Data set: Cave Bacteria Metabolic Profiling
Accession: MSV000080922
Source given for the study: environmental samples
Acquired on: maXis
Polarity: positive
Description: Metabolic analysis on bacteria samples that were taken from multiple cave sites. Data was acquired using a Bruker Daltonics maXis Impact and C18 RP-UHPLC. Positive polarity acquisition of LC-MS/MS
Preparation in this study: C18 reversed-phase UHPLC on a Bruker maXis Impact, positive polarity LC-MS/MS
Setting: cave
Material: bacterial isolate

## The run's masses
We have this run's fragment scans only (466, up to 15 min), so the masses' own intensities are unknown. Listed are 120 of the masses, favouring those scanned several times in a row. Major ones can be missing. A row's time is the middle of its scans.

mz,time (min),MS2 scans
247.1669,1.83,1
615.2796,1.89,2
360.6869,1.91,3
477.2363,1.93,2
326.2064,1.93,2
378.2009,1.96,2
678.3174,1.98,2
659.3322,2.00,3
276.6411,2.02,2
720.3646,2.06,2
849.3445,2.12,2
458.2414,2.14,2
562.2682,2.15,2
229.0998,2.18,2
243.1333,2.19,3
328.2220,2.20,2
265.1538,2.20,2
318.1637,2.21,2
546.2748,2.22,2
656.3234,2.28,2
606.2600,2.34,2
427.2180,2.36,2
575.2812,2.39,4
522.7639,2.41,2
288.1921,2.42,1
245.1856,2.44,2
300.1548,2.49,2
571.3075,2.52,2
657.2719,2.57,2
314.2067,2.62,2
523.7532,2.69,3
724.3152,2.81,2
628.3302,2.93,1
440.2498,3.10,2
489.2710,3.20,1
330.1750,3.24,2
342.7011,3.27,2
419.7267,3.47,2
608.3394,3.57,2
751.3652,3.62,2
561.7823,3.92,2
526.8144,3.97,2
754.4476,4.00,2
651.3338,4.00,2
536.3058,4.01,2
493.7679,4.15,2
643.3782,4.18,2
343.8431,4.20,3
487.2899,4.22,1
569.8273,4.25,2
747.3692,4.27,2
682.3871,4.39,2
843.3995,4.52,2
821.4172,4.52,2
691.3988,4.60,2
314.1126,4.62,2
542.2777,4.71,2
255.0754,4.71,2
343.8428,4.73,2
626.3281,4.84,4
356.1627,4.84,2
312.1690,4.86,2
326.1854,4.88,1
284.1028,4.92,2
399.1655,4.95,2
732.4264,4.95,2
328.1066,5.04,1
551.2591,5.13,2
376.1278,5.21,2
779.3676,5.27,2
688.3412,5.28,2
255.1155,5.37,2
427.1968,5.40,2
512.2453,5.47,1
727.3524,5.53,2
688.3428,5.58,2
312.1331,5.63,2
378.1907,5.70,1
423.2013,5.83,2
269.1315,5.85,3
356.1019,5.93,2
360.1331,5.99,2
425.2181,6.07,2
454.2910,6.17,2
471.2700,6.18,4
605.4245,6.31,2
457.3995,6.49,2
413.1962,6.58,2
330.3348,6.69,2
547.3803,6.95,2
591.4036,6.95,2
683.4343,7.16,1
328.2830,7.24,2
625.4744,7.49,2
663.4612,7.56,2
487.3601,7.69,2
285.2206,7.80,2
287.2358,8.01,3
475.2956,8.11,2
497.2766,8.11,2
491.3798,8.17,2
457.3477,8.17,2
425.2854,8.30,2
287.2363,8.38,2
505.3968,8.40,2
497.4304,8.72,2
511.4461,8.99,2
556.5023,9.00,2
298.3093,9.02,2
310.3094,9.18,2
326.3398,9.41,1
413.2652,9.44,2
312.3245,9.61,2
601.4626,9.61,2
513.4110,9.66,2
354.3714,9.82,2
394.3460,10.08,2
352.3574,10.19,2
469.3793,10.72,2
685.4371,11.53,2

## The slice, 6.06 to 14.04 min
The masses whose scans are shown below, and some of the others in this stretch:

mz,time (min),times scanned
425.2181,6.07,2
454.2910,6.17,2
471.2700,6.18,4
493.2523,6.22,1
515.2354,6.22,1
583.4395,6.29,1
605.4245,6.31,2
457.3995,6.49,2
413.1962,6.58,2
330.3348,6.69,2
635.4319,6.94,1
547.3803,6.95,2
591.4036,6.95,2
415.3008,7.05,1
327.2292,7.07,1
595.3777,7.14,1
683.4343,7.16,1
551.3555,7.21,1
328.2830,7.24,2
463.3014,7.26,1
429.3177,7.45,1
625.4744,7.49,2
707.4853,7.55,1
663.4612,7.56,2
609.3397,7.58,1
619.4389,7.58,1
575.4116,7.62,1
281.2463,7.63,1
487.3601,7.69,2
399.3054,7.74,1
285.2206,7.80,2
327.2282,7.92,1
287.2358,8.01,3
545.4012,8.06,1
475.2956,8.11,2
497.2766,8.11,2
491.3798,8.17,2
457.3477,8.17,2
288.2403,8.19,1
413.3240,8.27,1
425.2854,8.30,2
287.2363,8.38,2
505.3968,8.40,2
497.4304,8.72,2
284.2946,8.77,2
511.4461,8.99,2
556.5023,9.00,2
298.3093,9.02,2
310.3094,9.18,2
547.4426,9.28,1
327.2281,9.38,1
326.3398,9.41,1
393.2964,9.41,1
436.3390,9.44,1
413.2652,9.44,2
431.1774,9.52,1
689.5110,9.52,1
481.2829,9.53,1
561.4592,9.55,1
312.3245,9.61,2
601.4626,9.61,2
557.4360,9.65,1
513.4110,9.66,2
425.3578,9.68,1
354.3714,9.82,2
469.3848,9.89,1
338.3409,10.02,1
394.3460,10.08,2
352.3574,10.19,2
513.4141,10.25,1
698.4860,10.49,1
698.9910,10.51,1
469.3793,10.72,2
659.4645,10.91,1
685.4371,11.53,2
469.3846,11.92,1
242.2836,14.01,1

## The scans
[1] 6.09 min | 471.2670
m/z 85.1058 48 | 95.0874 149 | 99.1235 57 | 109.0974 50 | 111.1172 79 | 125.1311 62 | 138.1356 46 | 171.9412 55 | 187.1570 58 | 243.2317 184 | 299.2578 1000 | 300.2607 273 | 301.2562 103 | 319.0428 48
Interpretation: Probably LPG 15:0, C21H43O9P, as [M+H]+. A better scan would help confirm this.
Peak formulas, by exact mass:
299.2578 = C18H35O3+
243.2317 = C15H31O2+
125.1311 = C9H17+
111.1172 = C8H15+
95.0874 = C7H11+

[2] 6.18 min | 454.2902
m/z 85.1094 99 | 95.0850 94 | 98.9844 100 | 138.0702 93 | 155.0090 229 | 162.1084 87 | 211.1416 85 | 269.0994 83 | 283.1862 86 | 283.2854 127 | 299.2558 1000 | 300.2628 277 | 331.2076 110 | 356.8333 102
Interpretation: Tentative composition C21H45NO7P+.
Peak formulas, by exact mass:
299.2558 = C18H35O3+
155.0090 = C3H8O5P+
98.9844 = H4O4P+
95.0850 = C7H11+
Possible structures for C21H44NO7P [M+H]+ (probability):
CCC(C)CCCCCCCCCCC(=O)OCC(O)COP(=O)(O)OCCNC, p=0.20
none of these, p=0.80

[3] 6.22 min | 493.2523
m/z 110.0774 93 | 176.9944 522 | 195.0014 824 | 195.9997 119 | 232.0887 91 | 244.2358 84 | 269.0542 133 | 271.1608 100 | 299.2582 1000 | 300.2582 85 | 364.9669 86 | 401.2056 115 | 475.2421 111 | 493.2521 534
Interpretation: Elutes with scan 1, and the two masses fit one molecule, C21H43O9P, as [M+H]+ there and [M+Na]+ here. Probably LPG 15:0, C21H43O9P, as [M+Na]+. A better scan would help confirm this.
Peak formulas, by exact mass:
493.2521 = C21H43NaO9P+ (precursor)
475.2421 = C21H41NaO8P+ loss of H2O
299.2582 = C18H35O3+

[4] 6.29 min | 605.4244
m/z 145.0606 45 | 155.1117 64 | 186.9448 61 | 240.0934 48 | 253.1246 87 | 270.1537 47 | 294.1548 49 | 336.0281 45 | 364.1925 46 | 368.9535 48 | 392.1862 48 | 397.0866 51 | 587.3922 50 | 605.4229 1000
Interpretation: Tentative composition C31H58N4NaO6+. This ion alone may not settle the call.

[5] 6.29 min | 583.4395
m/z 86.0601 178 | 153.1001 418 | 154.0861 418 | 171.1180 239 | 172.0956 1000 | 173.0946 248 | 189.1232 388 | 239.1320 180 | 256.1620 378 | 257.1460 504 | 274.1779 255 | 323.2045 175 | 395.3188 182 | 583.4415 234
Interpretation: Ion C31H59N4O6+, likely [M+H]+ of C31H58N4O6; structure open. A better scan would help confirm this.
Peak formulas, by exact mass:
583.4415 = C31H59N4O6+ (precursor)
257.1460 = C7H21N4O6+
239.1320 = C14H15N4+
189.1232 = C8H17N2O3+
171.1180 = C13H15+
154.0861 = C8H12NO2+
86.0601 = C4H8NO+

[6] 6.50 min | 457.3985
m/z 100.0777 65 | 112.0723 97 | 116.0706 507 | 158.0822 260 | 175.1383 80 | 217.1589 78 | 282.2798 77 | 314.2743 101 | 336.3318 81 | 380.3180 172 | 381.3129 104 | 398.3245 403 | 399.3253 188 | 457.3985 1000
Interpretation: Formula candidates: C26H53N2O4+ 0.20. Precursor loses C3H9N to 398.3245. By mass alone: 116.0706 C5H10NO2+, 100.0777 C5H10NO+.

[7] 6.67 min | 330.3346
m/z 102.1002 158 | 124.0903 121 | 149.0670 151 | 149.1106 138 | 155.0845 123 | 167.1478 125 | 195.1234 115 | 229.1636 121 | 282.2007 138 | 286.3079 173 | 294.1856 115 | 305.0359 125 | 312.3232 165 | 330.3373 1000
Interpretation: Tentative composition C20H44NO2+. A better scan would help confirm this. Much of the strong signal is not assigned to this ion.

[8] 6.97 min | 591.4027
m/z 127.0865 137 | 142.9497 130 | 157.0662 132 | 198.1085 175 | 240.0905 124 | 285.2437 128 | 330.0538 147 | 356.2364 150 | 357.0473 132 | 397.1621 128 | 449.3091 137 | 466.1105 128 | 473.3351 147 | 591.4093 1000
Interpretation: Tentative composition C29H60NaO10+. This ion alone may not settle the call. Much of the strong signal is not assigned to this ion.

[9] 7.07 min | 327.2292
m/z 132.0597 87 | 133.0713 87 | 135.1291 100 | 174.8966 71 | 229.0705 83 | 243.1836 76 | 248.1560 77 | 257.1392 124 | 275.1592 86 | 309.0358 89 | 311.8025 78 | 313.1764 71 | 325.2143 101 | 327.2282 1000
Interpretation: Tentative composition C22H31O2+. A better scan would help confirm this.

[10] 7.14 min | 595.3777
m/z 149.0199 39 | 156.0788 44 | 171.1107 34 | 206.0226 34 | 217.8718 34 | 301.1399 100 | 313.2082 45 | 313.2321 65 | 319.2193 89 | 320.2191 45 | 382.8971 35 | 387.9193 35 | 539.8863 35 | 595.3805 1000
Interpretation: Tentative composition C31H56NaO9+. This ion alone may not settle the call.

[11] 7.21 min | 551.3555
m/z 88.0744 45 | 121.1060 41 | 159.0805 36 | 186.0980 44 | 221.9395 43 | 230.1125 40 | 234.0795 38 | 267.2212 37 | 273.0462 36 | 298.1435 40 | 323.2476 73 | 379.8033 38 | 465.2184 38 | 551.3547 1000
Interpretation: Tentative composition C29H52NaO8+. This ion alone may not settle the call.

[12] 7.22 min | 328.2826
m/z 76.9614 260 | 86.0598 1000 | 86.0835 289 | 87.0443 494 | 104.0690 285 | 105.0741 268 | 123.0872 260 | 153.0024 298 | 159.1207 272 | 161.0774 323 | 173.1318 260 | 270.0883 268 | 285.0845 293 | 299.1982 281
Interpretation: Composition C19H38NO3+; not identified further. A better scan would help confirm this.

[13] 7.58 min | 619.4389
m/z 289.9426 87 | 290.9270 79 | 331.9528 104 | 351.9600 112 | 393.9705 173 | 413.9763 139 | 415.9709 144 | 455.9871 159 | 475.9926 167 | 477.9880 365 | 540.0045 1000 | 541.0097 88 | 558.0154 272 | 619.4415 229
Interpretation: Tentative composition C31H64NaO10+. This ion alone may not settle the call. Much of the strong signal is not assigned to this ion.

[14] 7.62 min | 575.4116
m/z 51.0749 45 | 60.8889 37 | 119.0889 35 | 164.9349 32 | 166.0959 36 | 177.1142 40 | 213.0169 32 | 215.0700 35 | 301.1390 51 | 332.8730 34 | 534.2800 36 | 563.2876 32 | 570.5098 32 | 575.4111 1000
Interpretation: Tentative composition C29H60NaO9+. This ion alone may not settle the call.

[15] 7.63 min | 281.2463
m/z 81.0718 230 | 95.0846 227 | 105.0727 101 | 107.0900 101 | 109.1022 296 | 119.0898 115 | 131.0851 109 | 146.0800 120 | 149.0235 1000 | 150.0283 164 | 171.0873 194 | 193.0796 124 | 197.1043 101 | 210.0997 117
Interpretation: Tentative composition C18H33O2+. A better scan would help confirm this. Much of the strong signal is not assigned to this ion.

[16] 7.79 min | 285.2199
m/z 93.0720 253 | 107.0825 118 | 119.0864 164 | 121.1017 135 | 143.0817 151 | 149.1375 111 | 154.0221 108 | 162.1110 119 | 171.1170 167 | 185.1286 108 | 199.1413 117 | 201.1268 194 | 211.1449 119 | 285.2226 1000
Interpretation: Tentative composition C20H29O+. A better scan would help confirm this.

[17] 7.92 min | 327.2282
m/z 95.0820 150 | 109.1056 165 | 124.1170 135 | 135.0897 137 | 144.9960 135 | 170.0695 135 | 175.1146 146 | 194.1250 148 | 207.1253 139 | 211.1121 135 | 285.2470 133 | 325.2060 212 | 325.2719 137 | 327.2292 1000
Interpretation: Composition C20H32NaO2+; not identified further. This ion alone may not settle the call. Much of the strong signal is not assigned to this ion.

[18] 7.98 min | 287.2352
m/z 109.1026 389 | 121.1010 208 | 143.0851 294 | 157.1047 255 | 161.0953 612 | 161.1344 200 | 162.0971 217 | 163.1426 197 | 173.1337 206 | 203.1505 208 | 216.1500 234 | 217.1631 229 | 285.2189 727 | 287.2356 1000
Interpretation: Tentative composition C20H31O+.

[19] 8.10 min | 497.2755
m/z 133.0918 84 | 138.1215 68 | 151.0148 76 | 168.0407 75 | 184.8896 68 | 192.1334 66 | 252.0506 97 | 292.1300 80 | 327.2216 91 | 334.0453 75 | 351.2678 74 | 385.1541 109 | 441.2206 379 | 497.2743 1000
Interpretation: Composition C28H43NaO4P+; not identified further. This ion alone may not settle the call.

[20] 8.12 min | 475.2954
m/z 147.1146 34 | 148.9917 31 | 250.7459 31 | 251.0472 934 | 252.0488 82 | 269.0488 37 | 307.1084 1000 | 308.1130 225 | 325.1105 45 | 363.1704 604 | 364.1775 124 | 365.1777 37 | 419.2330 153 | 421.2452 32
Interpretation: Ion C28H44O4P+, likely [M+H]+ of C28H43O4P; structure open.
Peak formulas, by exact mass:
419.2330 = C24H36O4P+ loss of C4H8
363.1704 = C20H28O4P+
307.1084 = C16H20O4P+

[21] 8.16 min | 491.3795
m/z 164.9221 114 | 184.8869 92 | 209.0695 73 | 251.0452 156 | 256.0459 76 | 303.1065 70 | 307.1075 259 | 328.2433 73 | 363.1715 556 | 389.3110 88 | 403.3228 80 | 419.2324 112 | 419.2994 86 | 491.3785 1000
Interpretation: Unknown.

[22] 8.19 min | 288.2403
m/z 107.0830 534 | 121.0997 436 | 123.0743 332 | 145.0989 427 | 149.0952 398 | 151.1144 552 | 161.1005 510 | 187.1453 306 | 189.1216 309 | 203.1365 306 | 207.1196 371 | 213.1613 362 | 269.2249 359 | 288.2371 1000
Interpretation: Tentative composition C20H31O+. The selected precursor is its M+1 isotope peak.

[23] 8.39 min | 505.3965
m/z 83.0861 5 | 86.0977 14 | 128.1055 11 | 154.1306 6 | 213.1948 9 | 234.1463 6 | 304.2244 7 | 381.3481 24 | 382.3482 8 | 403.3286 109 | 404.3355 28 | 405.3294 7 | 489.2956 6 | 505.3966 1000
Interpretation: Ion C28H54N2NaO4+, likely [M+Na]+ of C28H54N2O4; structure open. This ion alone may not settle the call.
Peak formulas, by exact mass:
505.3966 = C28H54N2NaO4+ (precursor)
405.3294 = C24H46NaO3+
304.2244 = C17H31NNaO2+
213.1948 = C12H25N2O+
128.1055 = C7H14NO+
86.0977 = C5H12N+
83.0861 = C6H11+

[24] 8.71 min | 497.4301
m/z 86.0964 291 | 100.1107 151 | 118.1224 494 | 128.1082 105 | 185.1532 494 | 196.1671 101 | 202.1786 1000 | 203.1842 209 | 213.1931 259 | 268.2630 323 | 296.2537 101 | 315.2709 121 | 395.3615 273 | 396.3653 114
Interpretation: Ion C29H57N2O4+, likely [M+H]+ of C29H56N2O4; structure open.
Peak formulas, by exact mass:
395.3615 = C24H47N2O2+
268.2630 = C17H34NO+
202.1786 = C11H24NO2+
185.1532 = C11H21O2+
128.1082 = C7H14NO+
118.1224 = C6H16NO+
100.1107 = C6H14N+
86.0964 = C5H12N+

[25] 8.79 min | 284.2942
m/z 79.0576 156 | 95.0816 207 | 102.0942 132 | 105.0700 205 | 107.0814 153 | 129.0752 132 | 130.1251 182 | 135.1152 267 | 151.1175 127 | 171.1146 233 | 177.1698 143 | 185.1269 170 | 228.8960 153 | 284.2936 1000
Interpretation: Tentative composition C18H38NO+. Much of the strong signal is not assigned to this ion.

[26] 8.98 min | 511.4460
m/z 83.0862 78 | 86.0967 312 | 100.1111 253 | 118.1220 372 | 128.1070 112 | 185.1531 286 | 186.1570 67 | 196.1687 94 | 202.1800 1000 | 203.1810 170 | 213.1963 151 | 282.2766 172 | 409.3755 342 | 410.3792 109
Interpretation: Tentative composition C30H59N2O4+.
Peak formulas, by exact mass:
409.3755 = C25H49N2O2+
282.2766 = C18H36NO+
213.1963 = C12H25N2O+
202.1800 = C11H24NO2+
196.1687 = C12H22NO+
185.1531 = C11H21O2+
128.1070 = C7H14NO+
118.1220 = C6H16NO+
100.1111 = C6H14N+
86.0967 = C5H12N+
83.0862 = C6H11+

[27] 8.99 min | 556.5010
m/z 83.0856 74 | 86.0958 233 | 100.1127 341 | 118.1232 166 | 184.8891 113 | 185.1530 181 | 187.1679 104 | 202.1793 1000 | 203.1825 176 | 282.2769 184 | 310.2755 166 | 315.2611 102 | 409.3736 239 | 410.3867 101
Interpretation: By mass alone: 118.1232 C6H16NO+, 100.1127 C6H14N+, 86.0958 C5H12N+, 83.0856 C6H11+. Commonly read as 86.0958 (leucine or isoleucine immonium), though other structures fit.

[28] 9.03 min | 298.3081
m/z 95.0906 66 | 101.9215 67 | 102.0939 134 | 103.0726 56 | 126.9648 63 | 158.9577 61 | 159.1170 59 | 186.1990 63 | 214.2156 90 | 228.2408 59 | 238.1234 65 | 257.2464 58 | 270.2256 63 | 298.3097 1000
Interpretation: Tentative composition C19H40NO+. A better scan would help confirm this.

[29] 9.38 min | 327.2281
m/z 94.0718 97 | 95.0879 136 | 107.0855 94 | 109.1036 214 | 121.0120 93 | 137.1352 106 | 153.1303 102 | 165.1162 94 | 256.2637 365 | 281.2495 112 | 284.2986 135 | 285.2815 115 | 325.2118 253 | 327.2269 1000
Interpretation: Tentative composition C20H32NaO2+. This ion alone may not settle the call.

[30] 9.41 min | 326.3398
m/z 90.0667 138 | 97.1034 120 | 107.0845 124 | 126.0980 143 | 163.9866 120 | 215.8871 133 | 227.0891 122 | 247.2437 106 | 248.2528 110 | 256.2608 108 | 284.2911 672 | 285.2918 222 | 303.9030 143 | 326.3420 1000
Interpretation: Tentative composition C21H44NO+. A better scan would help confirm this. Much of the strong signal is not assigned to this ion.

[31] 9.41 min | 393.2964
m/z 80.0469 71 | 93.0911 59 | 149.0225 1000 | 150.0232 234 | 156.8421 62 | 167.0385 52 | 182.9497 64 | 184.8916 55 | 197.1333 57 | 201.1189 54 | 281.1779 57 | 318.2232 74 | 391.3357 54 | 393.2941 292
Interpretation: Tentative composition C22H42NaO4+. The call may need more than this one scan.

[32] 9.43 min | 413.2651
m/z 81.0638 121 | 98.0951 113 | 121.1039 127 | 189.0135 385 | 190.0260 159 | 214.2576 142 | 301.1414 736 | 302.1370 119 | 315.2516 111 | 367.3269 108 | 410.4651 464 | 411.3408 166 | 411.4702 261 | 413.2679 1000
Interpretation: Composition C24H38NaO4+; not identified further. A better scan would help confirm this. Much of the strong signal is not assigned to this ion.

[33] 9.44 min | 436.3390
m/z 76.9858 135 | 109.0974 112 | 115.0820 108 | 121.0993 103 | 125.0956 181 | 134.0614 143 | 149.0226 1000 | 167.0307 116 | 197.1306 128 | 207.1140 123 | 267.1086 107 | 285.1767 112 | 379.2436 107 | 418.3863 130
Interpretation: Tentative composition C26H46NO4+. A better scan would help confirm this.
Peak formulas, by exact mass:
197.1306 = C15H17+
149.0226 = C8H5O3+
134.0614 = C8H8NO+
125.0956 = C8H13O+
Possible structures for C26H42O4 [M+NH4]+ (probability):
Diisononyl phthalate, CC(C)CCCCCCOC(=O)c1ccccc1C(=O)OCCCCCCC(C)C, p=0.13
Octyl decyl phthalate, CCCCCCCCCCOC(=O)c1ccccc1C(=O)OCCCCCCCC, p=0.05
Dinonyl phthalate, CCCCCCCCCOC(=O)c1ccccc1C(=O)OCCCCCCCCC, p=0.05
none of these, p=0.77

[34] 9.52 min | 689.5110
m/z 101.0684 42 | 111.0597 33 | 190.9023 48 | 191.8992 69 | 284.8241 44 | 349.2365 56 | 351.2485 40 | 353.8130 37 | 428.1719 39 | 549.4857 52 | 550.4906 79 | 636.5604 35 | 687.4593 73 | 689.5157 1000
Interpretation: Tentative composition C38H74O8P+. A better scan would help confirm this.

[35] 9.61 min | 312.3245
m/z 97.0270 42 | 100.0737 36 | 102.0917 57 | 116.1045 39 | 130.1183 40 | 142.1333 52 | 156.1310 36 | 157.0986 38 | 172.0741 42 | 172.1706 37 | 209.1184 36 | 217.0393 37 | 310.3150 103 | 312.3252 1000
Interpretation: Tentative composition C20H42NO+. A better scan would help confirm this.

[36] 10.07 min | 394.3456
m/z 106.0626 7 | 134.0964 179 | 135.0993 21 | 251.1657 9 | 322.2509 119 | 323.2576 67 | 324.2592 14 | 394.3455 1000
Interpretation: [M+H]+ of C28H43N, probably DODPA, CC(C)(C)CC(C)(C)c1ccc(Nc2ccc(C(C)(C)CC(C)(C)C)cc2)cc1.
Peak formulas, by exact mass:
394.3455 = C28H44N+ (precursor)
322.2509 = C23H32N+ loss of C5H12
134.0964 = C9H12N+
Possible structures for C28H43N [M+H]+ (probability):
DODPA, CC(C)(C)CC(C)(C)c1ccc(Nc2ccc(C(C)(C)CC(C)(C)C)cc2)cc1, p=0.70
CCCCCC(C)(C)c1ccc(Nc2ccc(C(C)(C)CCCCC)cc2)cc1, p=0.12
CCC(C)(C)C(C)(C)c1ccc(Nc2ccc(C(C)(C)C(C)(C)CC)cc2)cc1, p=0.04
none of these, p=0.14

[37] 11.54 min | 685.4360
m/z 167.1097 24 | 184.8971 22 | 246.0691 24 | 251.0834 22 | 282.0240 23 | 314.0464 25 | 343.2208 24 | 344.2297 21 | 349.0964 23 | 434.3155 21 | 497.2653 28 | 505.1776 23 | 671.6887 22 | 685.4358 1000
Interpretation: Composition C42H63NaO4P+; not identified further. This ion alone may not settle the call.

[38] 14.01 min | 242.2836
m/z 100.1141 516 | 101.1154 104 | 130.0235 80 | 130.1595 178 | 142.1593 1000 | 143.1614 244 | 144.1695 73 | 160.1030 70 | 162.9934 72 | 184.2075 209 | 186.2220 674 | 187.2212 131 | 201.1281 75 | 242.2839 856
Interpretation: Composition C16H36N+; not identified further. A better scan would help confirm this.
Peak formulas, by exact mass:
242.2839 = C16H36N+ (precursor)
186.2220 = C12H28N+ loss of C4H8
184.2075 = C12H26N+ loss of C4H10
142.1593 = C9H20N+
130.1595 = C8H20N+

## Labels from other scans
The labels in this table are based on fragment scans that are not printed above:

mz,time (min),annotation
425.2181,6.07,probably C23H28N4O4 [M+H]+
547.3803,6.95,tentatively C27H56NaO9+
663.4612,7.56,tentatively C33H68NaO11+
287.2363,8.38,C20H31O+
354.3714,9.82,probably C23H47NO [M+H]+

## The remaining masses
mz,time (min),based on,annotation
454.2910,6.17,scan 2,tentatively C21H45NO7P+
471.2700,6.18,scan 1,"likely LPG 15:0, C21H43O9P [M+H]+"
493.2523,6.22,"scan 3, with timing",probably [M+Na]+ of the molecule that gives 471.2700 (likely LPG 15:0)
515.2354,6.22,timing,probably [M+2Na-H]+ of the molecule that gives 471.2700 (likely LPG 15:0)
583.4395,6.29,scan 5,probably C31H58N4O6 [M+H]+
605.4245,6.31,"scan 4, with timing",probably [M+Na]+ of the molecule that gives 583.4395 (C31H58N4O6)
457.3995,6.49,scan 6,unlabelled
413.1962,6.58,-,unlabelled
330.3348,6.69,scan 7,tentatively C20H44NO2+ (the spectrum may be mixed)
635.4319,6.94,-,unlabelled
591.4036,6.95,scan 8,tentatively C29H60NaO10+ (the spectrum may be mixed)
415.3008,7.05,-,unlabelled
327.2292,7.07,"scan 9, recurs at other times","tentatively C22H31O2+ (perhaps background, or a peak's tail)"
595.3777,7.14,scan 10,tentatively C31H56NaO9+
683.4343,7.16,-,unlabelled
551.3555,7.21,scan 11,tentatively C29H52NaO8+
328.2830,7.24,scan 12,probably C19H38NO3+
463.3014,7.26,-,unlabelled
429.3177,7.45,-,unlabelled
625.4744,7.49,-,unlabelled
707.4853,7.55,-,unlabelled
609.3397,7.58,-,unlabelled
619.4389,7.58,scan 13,tentatively C31H64NaO10+ (the spectrum may be mixed)
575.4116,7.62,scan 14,tentatively C29H60NaO9+
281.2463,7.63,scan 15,tentatively C18H33O2+ (the spectrum may be mixed)
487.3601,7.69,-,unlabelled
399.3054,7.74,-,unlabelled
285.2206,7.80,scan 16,tentatively C20H29O+
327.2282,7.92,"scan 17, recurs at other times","probably C20H32NaO2+ (the spectrum may be mixed) (perhaps background, or a peak's tail)"
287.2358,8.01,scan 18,tentatively C20H31O+
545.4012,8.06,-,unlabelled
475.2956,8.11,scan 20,probably C28H43O4P [M+H]+
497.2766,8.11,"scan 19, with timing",probably [M+Na]+ of the molecule that gives 475.2956 (C28H43O4P)
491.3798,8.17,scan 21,unlabelled
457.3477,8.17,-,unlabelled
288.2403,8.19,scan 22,perhaps an isotope peak of C20H31O+
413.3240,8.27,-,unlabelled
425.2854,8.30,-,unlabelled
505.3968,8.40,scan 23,probably C28H54N2O4 [M+Na]+
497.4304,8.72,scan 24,probably C29H56N2O4 [M+H]+
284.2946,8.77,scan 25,tentatively C18H38NO+ (the spectrum may be mixed)
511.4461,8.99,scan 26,tentatively C30H59N2O4+
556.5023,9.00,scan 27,unlabelled
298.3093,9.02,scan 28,tentatively C19H40NO+
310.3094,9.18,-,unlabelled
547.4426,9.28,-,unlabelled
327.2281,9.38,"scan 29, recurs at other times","tentatively C20H32NaO2+ (perhaps background, or a peak's tail)"
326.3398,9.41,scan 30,tentatively C21H44NO+ (the spectrum may be mixed)
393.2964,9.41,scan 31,tentatively C22H42NaO4+
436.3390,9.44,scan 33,tentatively C26H46NO4+
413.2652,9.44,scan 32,probably C24H38NaO4+ (the spectrum may be mixed)
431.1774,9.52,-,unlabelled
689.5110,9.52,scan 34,tentatively C38H74O8P+
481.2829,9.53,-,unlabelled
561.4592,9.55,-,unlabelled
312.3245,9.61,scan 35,tentatively C20H42NO+
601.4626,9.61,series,"probably an ethoxylated polymer, in a series 44.026 Da apart in neutral mass"
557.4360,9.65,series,"probably an ethoxylated polymer, in a series 44.026 Da apart in neutral mass"
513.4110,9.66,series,"probably an ethoxylated polymer, in a series 44.026 Da apart in neutral mass"
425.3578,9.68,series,"probably an ethoxylated polymer, in a series 44.026 Da apart in neutral mass"
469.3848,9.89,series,"probably an ethoxylated polymer, in a series 44.026 Da apart in neutral mass"
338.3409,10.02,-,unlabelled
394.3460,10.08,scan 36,"likely DODPA, C28H43N [M+H]+, usually a lab contaminant"
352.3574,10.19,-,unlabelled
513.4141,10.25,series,"probably an ethoxylated polymer, in a series 44.026 Da apart in neutral mass"
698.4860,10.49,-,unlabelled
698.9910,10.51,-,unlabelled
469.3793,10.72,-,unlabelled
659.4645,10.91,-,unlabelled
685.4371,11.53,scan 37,probably C42H63NaO4P+
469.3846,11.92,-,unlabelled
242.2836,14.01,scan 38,probably C16H36N+

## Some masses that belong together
- At 6.18 min, 3 masses probably come from one molecule, likely LPG 15:0 (C21H43O9P): 471.2700 [M+H]+, 493.2523 [M+Na]+ and 515.2354 [M+2Na-H]+.
- At 6.29 min, 2 masses probably come from one molecule, C31H58N4O6: 583.4395 [M+H]+ and 605.4245 [M+Na]+.
- At 8.11 min, 2 masses probably come from one molecule, C28H43O4P: 475.2956 [M+H]+ and 497.2766 [M+Na]+.